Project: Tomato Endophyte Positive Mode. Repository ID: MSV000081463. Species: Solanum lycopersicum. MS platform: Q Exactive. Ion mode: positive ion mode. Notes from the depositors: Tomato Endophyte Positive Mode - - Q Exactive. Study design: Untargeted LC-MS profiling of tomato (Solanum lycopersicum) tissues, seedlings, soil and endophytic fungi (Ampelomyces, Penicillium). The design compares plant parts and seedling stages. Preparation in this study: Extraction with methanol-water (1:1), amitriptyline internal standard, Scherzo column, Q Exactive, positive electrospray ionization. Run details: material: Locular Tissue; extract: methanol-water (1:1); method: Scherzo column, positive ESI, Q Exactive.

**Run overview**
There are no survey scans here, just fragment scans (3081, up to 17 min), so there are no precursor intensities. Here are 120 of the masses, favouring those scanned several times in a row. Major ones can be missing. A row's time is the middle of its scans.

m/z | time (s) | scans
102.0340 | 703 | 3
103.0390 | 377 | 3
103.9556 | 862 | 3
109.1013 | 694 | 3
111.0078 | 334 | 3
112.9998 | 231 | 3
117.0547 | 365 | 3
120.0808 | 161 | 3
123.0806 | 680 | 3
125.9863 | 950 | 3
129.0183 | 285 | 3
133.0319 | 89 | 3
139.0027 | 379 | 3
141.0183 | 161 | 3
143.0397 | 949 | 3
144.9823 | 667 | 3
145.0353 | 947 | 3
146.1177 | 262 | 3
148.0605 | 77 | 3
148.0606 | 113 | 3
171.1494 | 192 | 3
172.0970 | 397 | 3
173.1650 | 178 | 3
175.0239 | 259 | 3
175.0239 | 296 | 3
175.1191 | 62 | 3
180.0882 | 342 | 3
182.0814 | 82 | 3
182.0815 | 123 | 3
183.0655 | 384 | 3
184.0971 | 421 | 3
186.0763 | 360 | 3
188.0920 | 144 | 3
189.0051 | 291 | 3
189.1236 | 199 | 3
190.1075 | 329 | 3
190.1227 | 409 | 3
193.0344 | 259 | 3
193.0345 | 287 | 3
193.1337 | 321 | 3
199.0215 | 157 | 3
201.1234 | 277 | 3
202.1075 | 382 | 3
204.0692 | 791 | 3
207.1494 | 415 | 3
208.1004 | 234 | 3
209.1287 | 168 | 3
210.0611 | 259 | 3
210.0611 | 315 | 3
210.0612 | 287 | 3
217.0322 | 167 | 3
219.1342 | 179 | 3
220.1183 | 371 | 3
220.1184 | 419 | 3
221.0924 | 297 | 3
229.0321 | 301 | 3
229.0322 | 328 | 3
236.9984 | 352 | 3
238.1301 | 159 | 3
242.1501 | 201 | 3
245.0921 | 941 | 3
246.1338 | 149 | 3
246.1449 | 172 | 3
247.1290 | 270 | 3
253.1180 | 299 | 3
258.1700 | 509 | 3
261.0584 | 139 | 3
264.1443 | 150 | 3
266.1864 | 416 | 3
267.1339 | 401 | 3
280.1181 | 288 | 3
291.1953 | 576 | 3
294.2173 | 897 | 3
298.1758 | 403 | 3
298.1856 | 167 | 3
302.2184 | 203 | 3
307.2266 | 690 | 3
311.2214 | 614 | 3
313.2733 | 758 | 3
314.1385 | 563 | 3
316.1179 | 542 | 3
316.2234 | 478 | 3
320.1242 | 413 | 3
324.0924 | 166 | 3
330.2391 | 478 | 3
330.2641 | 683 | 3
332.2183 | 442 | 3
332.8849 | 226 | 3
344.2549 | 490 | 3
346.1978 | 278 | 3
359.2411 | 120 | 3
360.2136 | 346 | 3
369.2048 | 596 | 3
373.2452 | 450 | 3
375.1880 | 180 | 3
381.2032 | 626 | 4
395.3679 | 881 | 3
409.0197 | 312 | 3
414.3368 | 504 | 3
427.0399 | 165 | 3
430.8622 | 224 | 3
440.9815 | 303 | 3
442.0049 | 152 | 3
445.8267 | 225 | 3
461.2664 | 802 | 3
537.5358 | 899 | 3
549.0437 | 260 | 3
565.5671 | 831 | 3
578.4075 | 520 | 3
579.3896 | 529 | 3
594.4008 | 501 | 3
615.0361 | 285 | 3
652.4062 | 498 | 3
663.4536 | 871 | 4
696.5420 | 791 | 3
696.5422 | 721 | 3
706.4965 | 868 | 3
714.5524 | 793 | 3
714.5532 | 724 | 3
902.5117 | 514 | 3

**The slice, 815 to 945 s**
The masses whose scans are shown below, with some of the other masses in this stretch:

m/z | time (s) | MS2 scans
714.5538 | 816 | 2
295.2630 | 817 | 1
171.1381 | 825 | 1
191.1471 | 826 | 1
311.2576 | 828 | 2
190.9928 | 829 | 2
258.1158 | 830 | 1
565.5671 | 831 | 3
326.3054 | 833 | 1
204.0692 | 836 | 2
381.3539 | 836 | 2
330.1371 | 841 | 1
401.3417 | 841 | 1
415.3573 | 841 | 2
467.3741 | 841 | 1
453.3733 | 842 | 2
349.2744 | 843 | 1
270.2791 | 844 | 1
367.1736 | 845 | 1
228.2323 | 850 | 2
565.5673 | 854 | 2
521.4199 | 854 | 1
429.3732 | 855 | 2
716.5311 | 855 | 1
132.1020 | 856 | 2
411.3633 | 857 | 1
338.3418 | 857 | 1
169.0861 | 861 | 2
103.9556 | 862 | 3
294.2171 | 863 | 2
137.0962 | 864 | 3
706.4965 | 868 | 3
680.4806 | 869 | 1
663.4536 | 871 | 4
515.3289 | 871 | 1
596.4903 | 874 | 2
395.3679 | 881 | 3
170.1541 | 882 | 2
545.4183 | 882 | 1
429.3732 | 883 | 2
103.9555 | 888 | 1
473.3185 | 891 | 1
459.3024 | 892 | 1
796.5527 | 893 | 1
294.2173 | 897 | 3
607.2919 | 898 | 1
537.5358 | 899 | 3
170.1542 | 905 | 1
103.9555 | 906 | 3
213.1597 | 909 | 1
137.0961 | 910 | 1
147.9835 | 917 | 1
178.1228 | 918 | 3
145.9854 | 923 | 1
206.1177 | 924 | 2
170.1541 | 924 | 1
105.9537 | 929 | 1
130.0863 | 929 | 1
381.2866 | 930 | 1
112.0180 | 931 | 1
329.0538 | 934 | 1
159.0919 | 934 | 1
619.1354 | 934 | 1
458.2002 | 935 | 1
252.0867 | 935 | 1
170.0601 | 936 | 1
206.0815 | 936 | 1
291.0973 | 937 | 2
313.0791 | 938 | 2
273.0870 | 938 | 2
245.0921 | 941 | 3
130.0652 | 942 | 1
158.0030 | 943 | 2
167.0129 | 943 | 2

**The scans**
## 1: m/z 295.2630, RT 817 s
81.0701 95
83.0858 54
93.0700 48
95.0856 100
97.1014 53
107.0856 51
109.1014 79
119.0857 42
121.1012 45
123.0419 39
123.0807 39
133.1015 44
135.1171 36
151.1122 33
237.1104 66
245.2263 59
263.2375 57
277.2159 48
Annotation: Ion formula C19H35O2+; adduct and structure open. Likely class: Fatty Acyls.
Peak assignments:
- 81.0701 = C6H9+
- 83.0858 = C6H11+
- 93.0700 = C7H9+
- 95.0856 = C7H11+
- 97.1014 = C7H13+ (C12H22O2 lost)
- 107.0856 = C8H11+ (C11H24O2 lost)
- 109.1014 = C8H13+ (C11H22O2 lost)
- 119.0857 = C9H11+
- 121.1012 = C9H13+ (C10H22O2 lost)
- 123.0807 = C8H11O+ (C11H24O lost)
- 133.1015 = C10H13+
- 135.1171 = C10H15+ (C9H20O2 lost)
- 151.1122 = C10H15O+ (C9H20O lost)
- 245.2263 = C18H29+
- 263.2375 = C18H31O+ (CH4O lost)

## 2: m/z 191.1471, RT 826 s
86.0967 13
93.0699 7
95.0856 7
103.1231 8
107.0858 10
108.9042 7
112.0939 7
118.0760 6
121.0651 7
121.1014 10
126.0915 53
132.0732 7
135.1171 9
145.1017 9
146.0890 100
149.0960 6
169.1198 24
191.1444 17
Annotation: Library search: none. Formula: undetermined. Precursor loses C2H7N to 146.0890.

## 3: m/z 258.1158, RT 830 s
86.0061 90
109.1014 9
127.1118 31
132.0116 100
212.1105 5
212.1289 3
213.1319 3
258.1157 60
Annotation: Tentative composition C12H20NO3S+.
Peak assignments:
- 86.0061 = C3H4NS+ (C9H16O3 lost)
- 109.1014 = C8H13+ (C4H7NO3S lost)
- 127.1118 = C8H15O+ (C4H5NO2S lost)
- 132.0116 = C4H6NO2S+ (C8H14O lost)
- 212.1105 = C11H18NOS+ (CH2O2 lost)
- 258.1157 = precursor

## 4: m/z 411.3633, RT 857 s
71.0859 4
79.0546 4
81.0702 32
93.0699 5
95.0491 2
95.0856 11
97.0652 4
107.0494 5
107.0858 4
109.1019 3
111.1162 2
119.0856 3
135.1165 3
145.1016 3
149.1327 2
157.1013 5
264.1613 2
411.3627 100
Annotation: Tentatively Stigmasta-3,5-dien-7-one, CCC(CCC(C)C1CCC2C3C(=O)C=C4C=CCCC4(C)C3CCC12C)C(C)C or a related isomer (C29H46O, [M+H]+). Likely class: Steroids and steroid derivatives.
Structure candidates for C29H46O [M+H]+, most likely first:
- Stigmasta-3,5-dien-7-one, CCC(CCC(C)C1CCC2C3C(=O)C=C4C=CCCC4(C)C3CCC12C)C(C)C, p=0.41
- Stigmasta-4,6-dien-3-one, CCC(CCC(C)C1CCC2C3C=CC4=CC(=O)CCC4(C)C3CCC12C)C(C)C, p=0.14
- CCC(CCC(C)C1CCC2C3CC(=O)C4=CC=CCC4(C)C3CCC12C)C(C)C, p=0.04
- something else, p=0.41
Peak assignments:
- 71.0859 = C5H11+
- 79.0546 = C6H7+
- 81.0702 = C6H9+
- 93.0699 = C7H9+
- 95.0491 = C6H7O+
- 95.0856 = C7H11+
- 97.0652 = C6H9O+
- 107.0494 = C7H7O+
- 107.0858 = C8H11+
- 109.1019 = C8H13+
- 111.1162 = C8H15+
- 119.0856 = C9H11+
- 135.1165 = C10H15+
- 145.1016 = C11H13+
- 149.1327 = C11H17+
- 157.1013 = C12H13+
- 411.3627 = precursor

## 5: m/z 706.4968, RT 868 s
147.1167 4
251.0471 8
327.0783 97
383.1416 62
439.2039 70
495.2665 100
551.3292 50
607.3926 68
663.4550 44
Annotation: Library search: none. Candidate ion formulas, none certain: C44H69NO4P+, score 0.11.

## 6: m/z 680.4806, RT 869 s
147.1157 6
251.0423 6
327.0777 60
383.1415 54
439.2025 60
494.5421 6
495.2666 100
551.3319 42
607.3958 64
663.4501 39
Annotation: Likely Tris(2,4-di-tert-butylphenyl)phosphate, CC(C)(C)c1ccc(OP(=O)(Oc2ccc(C(C)(C)C)cc2C(C)(C)C)Oc2ccc(C(C)(C)C)cc2C(C)(C)C)c(C(C)(C)C)c1 (C42H63O4P, [M+NH4]+). Likely class: Organic phosphoric acids and derivatives.
Structure candidates for C42H63O4P [M+NH4]+, most likely first:
- Tris(2,4-di-tert-butylphenyl)phosphate, CC(C)(C)c1ccc(OP(=O)(Oc2ccc(C(C)(C)C)cc2C(C)(C)C)Oc2ccc(C(C)(C)C)cc2C(C)(C)C)c(C(C)(C)C)c1, p=0.83
- something else, p=0.17
Peak assignments:
- 327.0777 = C18H16O4P+
- 383.1415 = C22H24O4P+
- 439.2025 = C26H32O4P+
- 495.2666 = C30H40O4P+ (C12H27N lost)

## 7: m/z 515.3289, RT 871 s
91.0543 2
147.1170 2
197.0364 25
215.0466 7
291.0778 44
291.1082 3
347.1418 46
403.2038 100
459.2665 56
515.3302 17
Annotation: Ion C31H48O4P+, likely [M+H]+ of C31H47O4P; structure open.
Peak assignments:
- 197.0364 = C9H10O3P+
- 215.0466 = C9H12O4P+
- 291.0778 = C15H16O4P+
- 347.1418 = C19H24O4P+ (C12H24 lost)
- 403.2038 = C23H32O4P+ (C8H16 lost)
- 459.2665 = C27H40O4P+ (C4H8 lost)
- 515.3302 = precursor

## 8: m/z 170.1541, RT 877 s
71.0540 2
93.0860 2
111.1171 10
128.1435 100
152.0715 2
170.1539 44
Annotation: Ion C10H20NO+, likely [M+H]+ of C10H19NO; structure open.
Structure candidates for C10H19NO [M+H]+, most likely first:
- N-oct-7-enylacetamide, C=CCCCCCCNC(C)=O, p=0.12
- something else, p=0.88
Peak assignments:
- 111.1171 = C8H15+ (C2H5NO lost)
- 128.1435 = C8H18N+ (C2H2O lost)
- 170.1539 = precursor

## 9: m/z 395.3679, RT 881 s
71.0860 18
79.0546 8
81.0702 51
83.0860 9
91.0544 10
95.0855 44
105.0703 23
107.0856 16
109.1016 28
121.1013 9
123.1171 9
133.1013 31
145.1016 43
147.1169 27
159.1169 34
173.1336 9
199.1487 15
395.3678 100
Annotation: Ion C29H47+, likely [M+H-2H2O]+ of C29H50O2; structure open. Likely class: Steroids and steroid derivatives.
Peak assignments:
- 71.0860 = C5H11+
- 79.0546 = C6H7+
- 81.0702 = C6H9+
- 83.0860 = C6H11+
- 91.0544 = C7H7+
- 95.0855 = C7H11+
- 105.0703 = C8H9+
- 107.0856 = C8H11+
- 109.1016 = C8H13+
- 121.1013 = C9H13+
- 123.1171 = C9H15+
- 133.1013 = C10H13+
- 145.1016 = C11H13+
- 147.1169 = C11H15+
- 159.1169 = C12H15+
- 173.1336 = C13H17+
- 199.1487 = C15H19+ (C14H28 lost)
- 395.3678 = precursor

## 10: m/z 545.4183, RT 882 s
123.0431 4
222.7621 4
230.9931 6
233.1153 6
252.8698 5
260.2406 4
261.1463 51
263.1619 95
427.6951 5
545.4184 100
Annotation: Tentative composition C32H58NaO5+.
Peak assignments:
- 233.1153 = C12H18NaO3+
- 261.1463 = C14H22NaO3+
- 263.1619 = C14H24NaO3+
- 545.4184 = precursor

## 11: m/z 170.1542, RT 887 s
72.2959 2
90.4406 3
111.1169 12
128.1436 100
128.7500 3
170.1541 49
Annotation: Ion C10H20NO+, likely [M+H]+ of C10H19NO; structure open.
Peak assignments:
- 111.1169 = C8H15+ (C2H5NO lost)
- 128.1436 = C8H18N+ (C2H2O lost)
- 170.1541 = precursor

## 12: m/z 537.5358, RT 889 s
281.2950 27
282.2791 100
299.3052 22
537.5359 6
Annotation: [M+H]+ of C34H68N2O2; probably N-[2-(hexadecanoylamino)ethyl]hexadecanamide, CCCCCCCCCCCCCCCC(=O)NCCNC(=O)CCCCCCCCCCCCCCC or a near isomer. Likely class: Fatty Acyls.
Peak assignments:
- 281.2950 = C18H37N2+
- 282.2791 = C18H36NO+
- 299.3052 = C18H39N2O+
- 537.5359 = precursor

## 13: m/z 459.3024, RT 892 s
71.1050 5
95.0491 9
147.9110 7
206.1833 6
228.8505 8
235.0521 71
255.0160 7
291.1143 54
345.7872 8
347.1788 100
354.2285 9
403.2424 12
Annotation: Ion C28H44O3P+, likely [M+H]+ of C28H43O3P; structure open. Likely class: Benzene and substituted derivatives.
Structure candidates for C28H43O3P [M+H]+, most likely first:
- bis(2,4-ditert-butylphenyl) hydrogen phosphite, CC(C)(C)c1ccc(OP(O)Oc2ccc(C(C)(C)C)cc2C(C)(C)C)c(C(C)(C)C)c1, p=0.49
- bis(3,5-ditert-butylphenyl) hydrogen phosphite, CC(C)(C)c1cc(OP(O)Oc2cc(C(C)(C)C)cc(C(C)(C)C)c2)cc(C(C)(C)C)c1, p=0.03
- bis(3,4-ditert-butylphenyl) hydrogen phosphite, CC(C)(C)c1ccc(OP(O)Oc2ccc(C(C)(C)C)c(C(C)(C)C)c2)cc1C(C)(C)C, p=0.03
- something else, p=0.45
Peak assignments:
- 235.0521 = C12H12O3P+
- 291.1143 = C16H20O3P+ (C12H24 lost)
- 347.1788 = C20H28O3P+ (C8H16 lost)

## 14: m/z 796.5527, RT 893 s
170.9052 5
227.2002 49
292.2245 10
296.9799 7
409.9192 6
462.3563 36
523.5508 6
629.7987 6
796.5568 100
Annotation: Tentatively Rhizoleucinoside, CCCCCCCC(CC(=O)NC(CO)CC(C)C)OC(=O)CC(CCCCCCC)OC(=O)CC(CCCCCCC)OC1OC(C)C(O)C(O)C1O or a related isomer (C42H79NO11, [M+Na]+). Likely class: Fatty Acyls. This scan alone may not settle the call.
Peak assignments:
- 227.2002 = C14H27O2+
- 292.2245 = C16H31NNaO2+
- 462.3563 = C26H49NNaO4+
- 796.5568 = precursor

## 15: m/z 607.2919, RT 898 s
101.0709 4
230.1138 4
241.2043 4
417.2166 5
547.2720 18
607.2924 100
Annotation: Tentative composition C36H39N4O5+.
Structure candidates for C36H38N4O5 [M+H]+, most likely first:
- C=CC1=C(C)c2cc3nc(c4c5[nH]c(cc6[nH]c(cc1n2)c(C)c6CC)c(C)c5C(=O)OC(=O)C4)C(CCCOC(C)=O)C3C, p=0.11
- something else, p=0.89
Peak assignments:
- 101.0709 = C4H9N2O+
- 230.1138 = C9H16N3O4+
- 417.2166 = C26H29N2O3+ (C10H10N2O2 lost)
- 547.2720 = C34H35N4O3+ (C2H4O2 lost)
- 607.2924 = precursor

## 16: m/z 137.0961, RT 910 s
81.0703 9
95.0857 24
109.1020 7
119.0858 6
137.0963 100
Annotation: Ion C9H13O+, likely [M+H]+ of C9H12O; structure open.
Peak assignments:
- 81.0703 = C6H9+ (C3H4O lost)
- 95.0857 = C7H11+ (C2H2O lost)
- 109.1020 = C8H13+ (CO lost)
- 119.0858 = C9H11+ (H2O lost)
- 137.0963 = precursor

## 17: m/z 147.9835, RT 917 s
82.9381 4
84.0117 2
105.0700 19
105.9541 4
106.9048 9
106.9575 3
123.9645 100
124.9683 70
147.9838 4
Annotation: Likely inorganic or metal-containing ion.

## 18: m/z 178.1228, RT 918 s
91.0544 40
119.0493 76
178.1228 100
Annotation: Ion formula C11H16NO+; adduct and structure open.
Structure candidates for C11H16NO [M]+, most likely first:
- trimethyl(phenacyl)azanium, C[N+](C)(C)CC(=O)c1ccccc1, p=0.28
- (2-formylphenyl)methyl-trimethylazanium, C[N+](C)(C)Cc1ccccc1C=O, p=0.18
- [(E)-2-(4-hydroxyphenyl)ethenyl]-trimethylazanium, C[N+](C)(C)C=Cc1ccc(O)cc1, p=0.13
- trimethyl-(4-methylbenzoyl)azanium, Cc1ccc(C(=O)[N+](C)(C)C)cc1, p=0.05
- something else, p=0.36
Peak assignments:
- 91.0544 = C7H7+ (C4H9NO lost)
- 119.0493 = C8H7O+ (C3H9N lost)
- 178.1228 = precursor

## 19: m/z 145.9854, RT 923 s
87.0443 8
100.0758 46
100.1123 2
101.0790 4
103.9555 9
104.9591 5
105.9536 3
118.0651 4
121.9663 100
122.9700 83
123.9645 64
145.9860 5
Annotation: Likely inorganic or metal-containing ion.

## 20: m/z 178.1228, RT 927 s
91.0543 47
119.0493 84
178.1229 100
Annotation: Ion formula C11H16NO+; adduct and structure open.
Structure candidates for C11H16NO [M]+, most likely first:
- trimethyl(phenacyl)azanium, C[N+](C)(C)CC(=O)c1ccccc1, p=0.28
- (2-formylphenyl)methyl-trimethylazanium, C[N+](C)(C)Cc1ccccc1C=O, p=0.18
- [(E)-2-(4-hydroxyphenyl)ethenyl]-trimethylazanium, C[N+](C)(C)C=Cc1ccc(O)cc1, p=0.13
- trimethyl-(4-methylbenzoyl)azanium, Cc1ccc(C(=O)[N+](C)(C)C)cc1, p=0.05
- something else, p=0.36
Peak assignments:
- 91.0543 = C7H7+ (C4H9NO lost)
- 119.0493 = C8H7O+ (C3H9N lost)
- 178.1229 = precursor

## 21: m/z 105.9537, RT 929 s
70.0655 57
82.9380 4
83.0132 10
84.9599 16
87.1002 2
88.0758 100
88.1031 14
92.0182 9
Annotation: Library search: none. Formula: undetermined.

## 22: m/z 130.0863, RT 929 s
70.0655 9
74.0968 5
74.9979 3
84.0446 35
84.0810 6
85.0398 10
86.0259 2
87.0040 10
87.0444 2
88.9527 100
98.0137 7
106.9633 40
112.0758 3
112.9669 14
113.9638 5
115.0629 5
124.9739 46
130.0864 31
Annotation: Ion C6H12NO2+, likely [M+H]+ of C6H11NO2; structure open. Some main peaks are unassigned, so the spectrum may be mixed.

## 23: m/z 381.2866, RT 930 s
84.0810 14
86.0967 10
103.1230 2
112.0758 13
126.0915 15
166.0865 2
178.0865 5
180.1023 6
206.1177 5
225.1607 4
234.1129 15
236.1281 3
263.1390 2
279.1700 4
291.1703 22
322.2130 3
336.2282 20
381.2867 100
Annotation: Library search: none. Candidate ion formulas, none certain: C20H37N4O3+, score 0.20. Precursor loses C2H7N to 336.2282, C3H9N to 322.2130. Fragments with one fitting formula: 126.0915 C7H12NO+, 112.0758 C6H10NO+, 103.1230 C5H15N2+, 86.0967 C5H12N+, 84.0810 C5H10N+.

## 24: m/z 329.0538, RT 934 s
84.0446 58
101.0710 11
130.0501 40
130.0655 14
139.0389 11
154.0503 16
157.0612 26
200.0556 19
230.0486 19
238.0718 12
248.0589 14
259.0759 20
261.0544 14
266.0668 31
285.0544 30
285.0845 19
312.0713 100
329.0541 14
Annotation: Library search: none. Formula: undetermined. Fragments with one fitting formula: 157.0612 C6H9N2O3+, 154.0503 C7H8NO3+, 130.0655 C9H8N+, 130.0501 C5H8NO3+, 101.0710 C4H9N2O+, 84.0446 C4H6NO+.

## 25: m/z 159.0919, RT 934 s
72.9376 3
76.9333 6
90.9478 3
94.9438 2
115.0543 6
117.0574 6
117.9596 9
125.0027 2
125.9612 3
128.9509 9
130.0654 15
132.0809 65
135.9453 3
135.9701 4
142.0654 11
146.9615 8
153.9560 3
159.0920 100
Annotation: Tentative composition C10H11N2+. This scan alone may not settle the call.
Peak assignments:
- 115.0543 = C9H7+ (CH4N2 lost)
- 130.0654 = C9H8N+ (CH3N lost)
- 132.0809 = C9H10N+ (HCN lost)
- 142.0654 = C10H8N+ (NH3 lost)
- 159.0920 = precursor

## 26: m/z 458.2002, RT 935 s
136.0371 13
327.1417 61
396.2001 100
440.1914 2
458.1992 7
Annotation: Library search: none. Candidate ion formulas, none certain: C25H32NO5S+, score 0.83. Top candidate: [M+H]+ of C25H31NO5S. Under C25H32NO5S+: assigned product ions: 396.2001 C24H30NO2S+, 327.1417 C20H23O2S+.

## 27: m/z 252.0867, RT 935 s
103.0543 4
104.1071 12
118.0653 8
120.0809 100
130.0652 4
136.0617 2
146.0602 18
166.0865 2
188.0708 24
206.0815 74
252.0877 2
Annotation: Likely n-carboxyacetyl-d-phenylalanine, O=C(O)CC(=O)NC(Cc1ccccc1)C(=O)O (C12H13NO5, [M+H]+). Likely class: Carboxylic acids and derivatives.
Structure candidates for C12H13NO5 [M+H]+, most likely first:
- n-carboxyacetyl-d-phenylalanine, O=C(O)CC(=O)NC(Cc1ccccc1)C(=O)O, p=0.75
- something else, p=0.25
Peak assignments:
- 103.0543 = C8H7+ (C4H7NO5 lost)
- 118.0653 = C8H8N+ (C4H6O5 lost)
- 120.0809 = C8H10N+ phenylalanine immonium
- 130.0652 = C9H8N+ (C3H6O5 lost)
- 146.0602 = C9H8NO+ (C3H6O4 lost)
- 188.0708 = C11H10NO2+ (CH2O2 + H2O lost)
- 206.0815 = C11H12NO3+ (CH2O2 lost)
- 252.0877 = precursor

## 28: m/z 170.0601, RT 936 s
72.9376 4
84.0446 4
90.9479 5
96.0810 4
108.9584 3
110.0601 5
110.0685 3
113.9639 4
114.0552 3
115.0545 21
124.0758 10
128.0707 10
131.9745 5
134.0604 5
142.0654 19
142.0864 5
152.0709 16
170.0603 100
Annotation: Ion formula C11H8NO+; adduct and structure open.

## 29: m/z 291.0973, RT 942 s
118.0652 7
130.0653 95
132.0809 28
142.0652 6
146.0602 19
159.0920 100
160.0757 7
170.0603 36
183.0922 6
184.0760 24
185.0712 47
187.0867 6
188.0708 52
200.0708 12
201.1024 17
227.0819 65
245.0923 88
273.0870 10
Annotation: Tentatively Malonyltryptophan, O=C(O)CC(=O)NC(Cc1c[nH]c2ccccc12)C(=O)O (C14H14N2O5, [M+H]+). Likely class: Carboxylic acids and derivatives.
Structure candidates for C14H14N2O5 [M+H]+, most likely first:
- Malonyltryptophan, O=C(O)CC(=O)NC(Cc1c[nH]c2ccccc12)C(=O)O, p=0.52
- something else, p=0.48
Peak assignments:
- 118.0652 = C8H8N+ (C6H7NO5 lost)
- 130.0653 = C9H8N+ (C5H7NO5 lost)
- 132.0809 = C9H10N+ (C5H5NO5 lost)
- 142.0652 = C10H8N+ (C4H7NO5 lost)
- 146.0602 = C9H8NO+ (C5H7NO4 lost)
- 159.0920 = C10H11N2+ (C4H4O5 lost)
- 160.0757 = C10H10NO+ (C4H5NO4 lost)
- 170.0603 = C11H8NO+ (C3H7NO4 lost)
- 183.0922 = C12H11N2+ (C2H4O5 lost)
- 184.0760 = C12H10NO+ (C2H5NO4 lost)
- 185.0712 = C11H9N2O+ (C3H6O4 lost)
- 187.0867 = C11H11N2O+ (C3H4O4 lost)
- 188.0708 = C11H10NO2+ (C3H5NO3 lost)
- 200.0708 = C12H10NO2+ (C2H5NO3 lost)
- 201.1024 = C12H13N2O+ (C2H2O4 lost)
- 227.0819 = C13H11N2O2+ (CH2O2 + H2O lost)
- 245.0923 = C13H13N2O3+ (CH2O2 lost)
- 273.0870 = C14H13N2O4+ (H2O lost)

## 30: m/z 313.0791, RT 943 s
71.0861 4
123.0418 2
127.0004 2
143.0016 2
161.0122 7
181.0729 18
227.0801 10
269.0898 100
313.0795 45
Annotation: Elutes with scan 29, and together they fit one molecule, C14H14N2O5, as [M+H]+ there and [M+Na]+ here. [M+Na]+ of C14H14N2O5; probably Malonyltryptophan, O=C(O)CC(=O)NC(Cc1c[nH]c2ccccc12)C(=O)O or a near isomer. Likely class: Carboxylic acids and derivatives.
Structure candidates for C14H14N2O5 [M+Na]+, most likely first:
- Malonyltryptophan, O=C(O)CC(=O)NC(Cc1c[nH]c2ccccc12)C(=O)O, p=0.46
- something else, p=0.54
Peak assignments:
- 181.0729 = C10H10N2Na+ (C4H4O5 lost)
- 227.0801 = C11H12N2NaO2+ (C3H2O3 lost)
- 269.0898 = C13H14N2NaO3+ (CO2 lost)
- 313.0795 = precursor

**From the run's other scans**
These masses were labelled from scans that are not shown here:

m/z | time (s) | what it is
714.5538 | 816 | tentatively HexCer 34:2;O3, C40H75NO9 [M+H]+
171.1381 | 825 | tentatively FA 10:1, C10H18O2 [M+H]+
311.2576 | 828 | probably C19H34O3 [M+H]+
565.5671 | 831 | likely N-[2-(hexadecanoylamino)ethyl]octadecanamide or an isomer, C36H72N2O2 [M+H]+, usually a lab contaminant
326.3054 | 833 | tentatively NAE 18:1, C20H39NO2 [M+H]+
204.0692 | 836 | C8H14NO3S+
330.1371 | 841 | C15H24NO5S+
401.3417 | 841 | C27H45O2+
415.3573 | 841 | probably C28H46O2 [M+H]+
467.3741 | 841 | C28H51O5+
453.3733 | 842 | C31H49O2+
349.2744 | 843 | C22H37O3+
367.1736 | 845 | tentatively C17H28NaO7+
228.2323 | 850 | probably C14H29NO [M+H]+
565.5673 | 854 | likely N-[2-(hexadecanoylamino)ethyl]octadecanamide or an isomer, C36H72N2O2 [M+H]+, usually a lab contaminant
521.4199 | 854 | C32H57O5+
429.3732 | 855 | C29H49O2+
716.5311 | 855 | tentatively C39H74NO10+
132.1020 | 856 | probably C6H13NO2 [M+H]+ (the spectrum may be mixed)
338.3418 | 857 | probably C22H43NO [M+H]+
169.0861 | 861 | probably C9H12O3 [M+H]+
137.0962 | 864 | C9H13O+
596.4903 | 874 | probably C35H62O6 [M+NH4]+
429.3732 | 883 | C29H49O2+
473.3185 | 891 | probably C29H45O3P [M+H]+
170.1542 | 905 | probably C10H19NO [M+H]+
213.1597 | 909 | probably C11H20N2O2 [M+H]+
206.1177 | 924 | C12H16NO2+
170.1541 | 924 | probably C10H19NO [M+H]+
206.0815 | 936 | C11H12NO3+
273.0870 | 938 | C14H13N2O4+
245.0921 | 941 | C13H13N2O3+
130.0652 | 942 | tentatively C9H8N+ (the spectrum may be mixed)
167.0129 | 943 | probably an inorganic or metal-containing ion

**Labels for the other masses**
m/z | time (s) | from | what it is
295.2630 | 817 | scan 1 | C19H35O2+
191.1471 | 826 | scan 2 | no label
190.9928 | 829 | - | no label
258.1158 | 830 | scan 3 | tentatively C12H20NO3S+
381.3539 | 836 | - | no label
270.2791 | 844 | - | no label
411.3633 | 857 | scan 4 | tentatively Stigmasta-3,5-dien-7-one or an isomer, C29H46O [M+H]+
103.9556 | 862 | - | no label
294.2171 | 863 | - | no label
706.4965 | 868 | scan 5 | no label
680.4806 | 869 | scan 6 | likely Tris(2,4-di-tert-butylphenyl)phosphate, C42H63O4P [M+NH4]+, usually a lab contaminant
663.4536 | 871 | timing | probably [M+H]+ of the molecule that gives 680.4806 (likely Tris(2,4-di-tert-butylphenyl)phosphate), usually a lab contaminant
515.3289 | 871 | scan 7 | probably C31H47O4P [M+H]+
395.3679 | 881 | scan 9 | probably C29H50O2 [M+H-2H2O]+
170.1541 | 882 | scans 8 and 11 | probably C10H19NO [M+H]+
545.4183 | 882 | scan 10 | tentatively C32H58NaO5+
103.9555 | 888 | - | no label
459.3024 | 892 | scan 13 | probably C28H43O3P [M+H]+
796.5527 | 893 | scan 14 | tentatively Rhizoleucinoside or an isomer, C42H79NO11 [M+Na]+
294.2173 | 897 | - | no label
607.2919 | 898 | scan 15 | tentatively C36H39N4O5+
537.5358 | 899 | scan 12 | likely N-[2-(hexadecanoylamino)ethyl]hexadecanamide or an isomer, C34H68N2O2 [M+H]+, usually a lab contaminant
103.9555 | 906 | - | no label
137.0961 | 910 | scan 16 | probably C9H12O [M+H]+
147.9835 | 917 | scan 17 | probably an inorganic or metal-containing ion
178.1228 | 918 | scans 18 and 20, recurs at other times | C11H16NO+ (perhaps background, or a peak's tail)
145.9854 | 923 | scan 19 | probably an inorganic or metal-containing ion
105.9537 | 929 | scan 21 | no label
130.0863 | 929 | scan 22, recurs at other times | probably C6H11NO2 [M+H]+ (the spectrum may be mixed) (perhaps background, or a peak's tail)
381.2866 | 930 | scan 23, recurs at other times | no label (perhaps background, or a peak's tail)
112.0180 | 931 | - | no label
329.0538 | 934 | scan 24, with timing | probably [M+K]+ of the molecule that gives 313.0791 (likely Malonyltryptophan or an isomer)
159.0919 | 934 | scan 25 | tentatively C10H11N2+
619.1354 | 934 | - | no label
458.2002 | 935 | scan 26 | no label
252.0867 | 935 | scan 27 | likely n-carboxyacetyl-d-phenylalanine, C12H13NO5 [M+H]+
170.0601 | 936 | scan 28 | probably C11H8NO+
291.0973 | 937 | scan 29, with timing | probably [M+H]+ of the molecule that gives 313.0791 (likely Malonyltryptophan or an isomer)
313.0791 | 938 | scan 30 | likely Malonyltryptophan or an isomer, C14H14N2O5 [M+Na]+
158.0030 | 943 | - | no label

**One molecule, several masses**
- At 869 s, 2 masses probably come from one molecule, likely Tris(2,4-di-tert-butylphenyl)phosphate (C42H63O4P), usually a lab contaminant: 680.4806 [M+NH4]+ and 663.4536 [M+H]+.
- At 938 s, 3 masses probably come from one molecule, likely Malonyltryptophan or an isomer (C14H14N2O5): 313.0791 [M+Na]+, 291.0973 [M+H]+ and 329.0538 [M+K]+.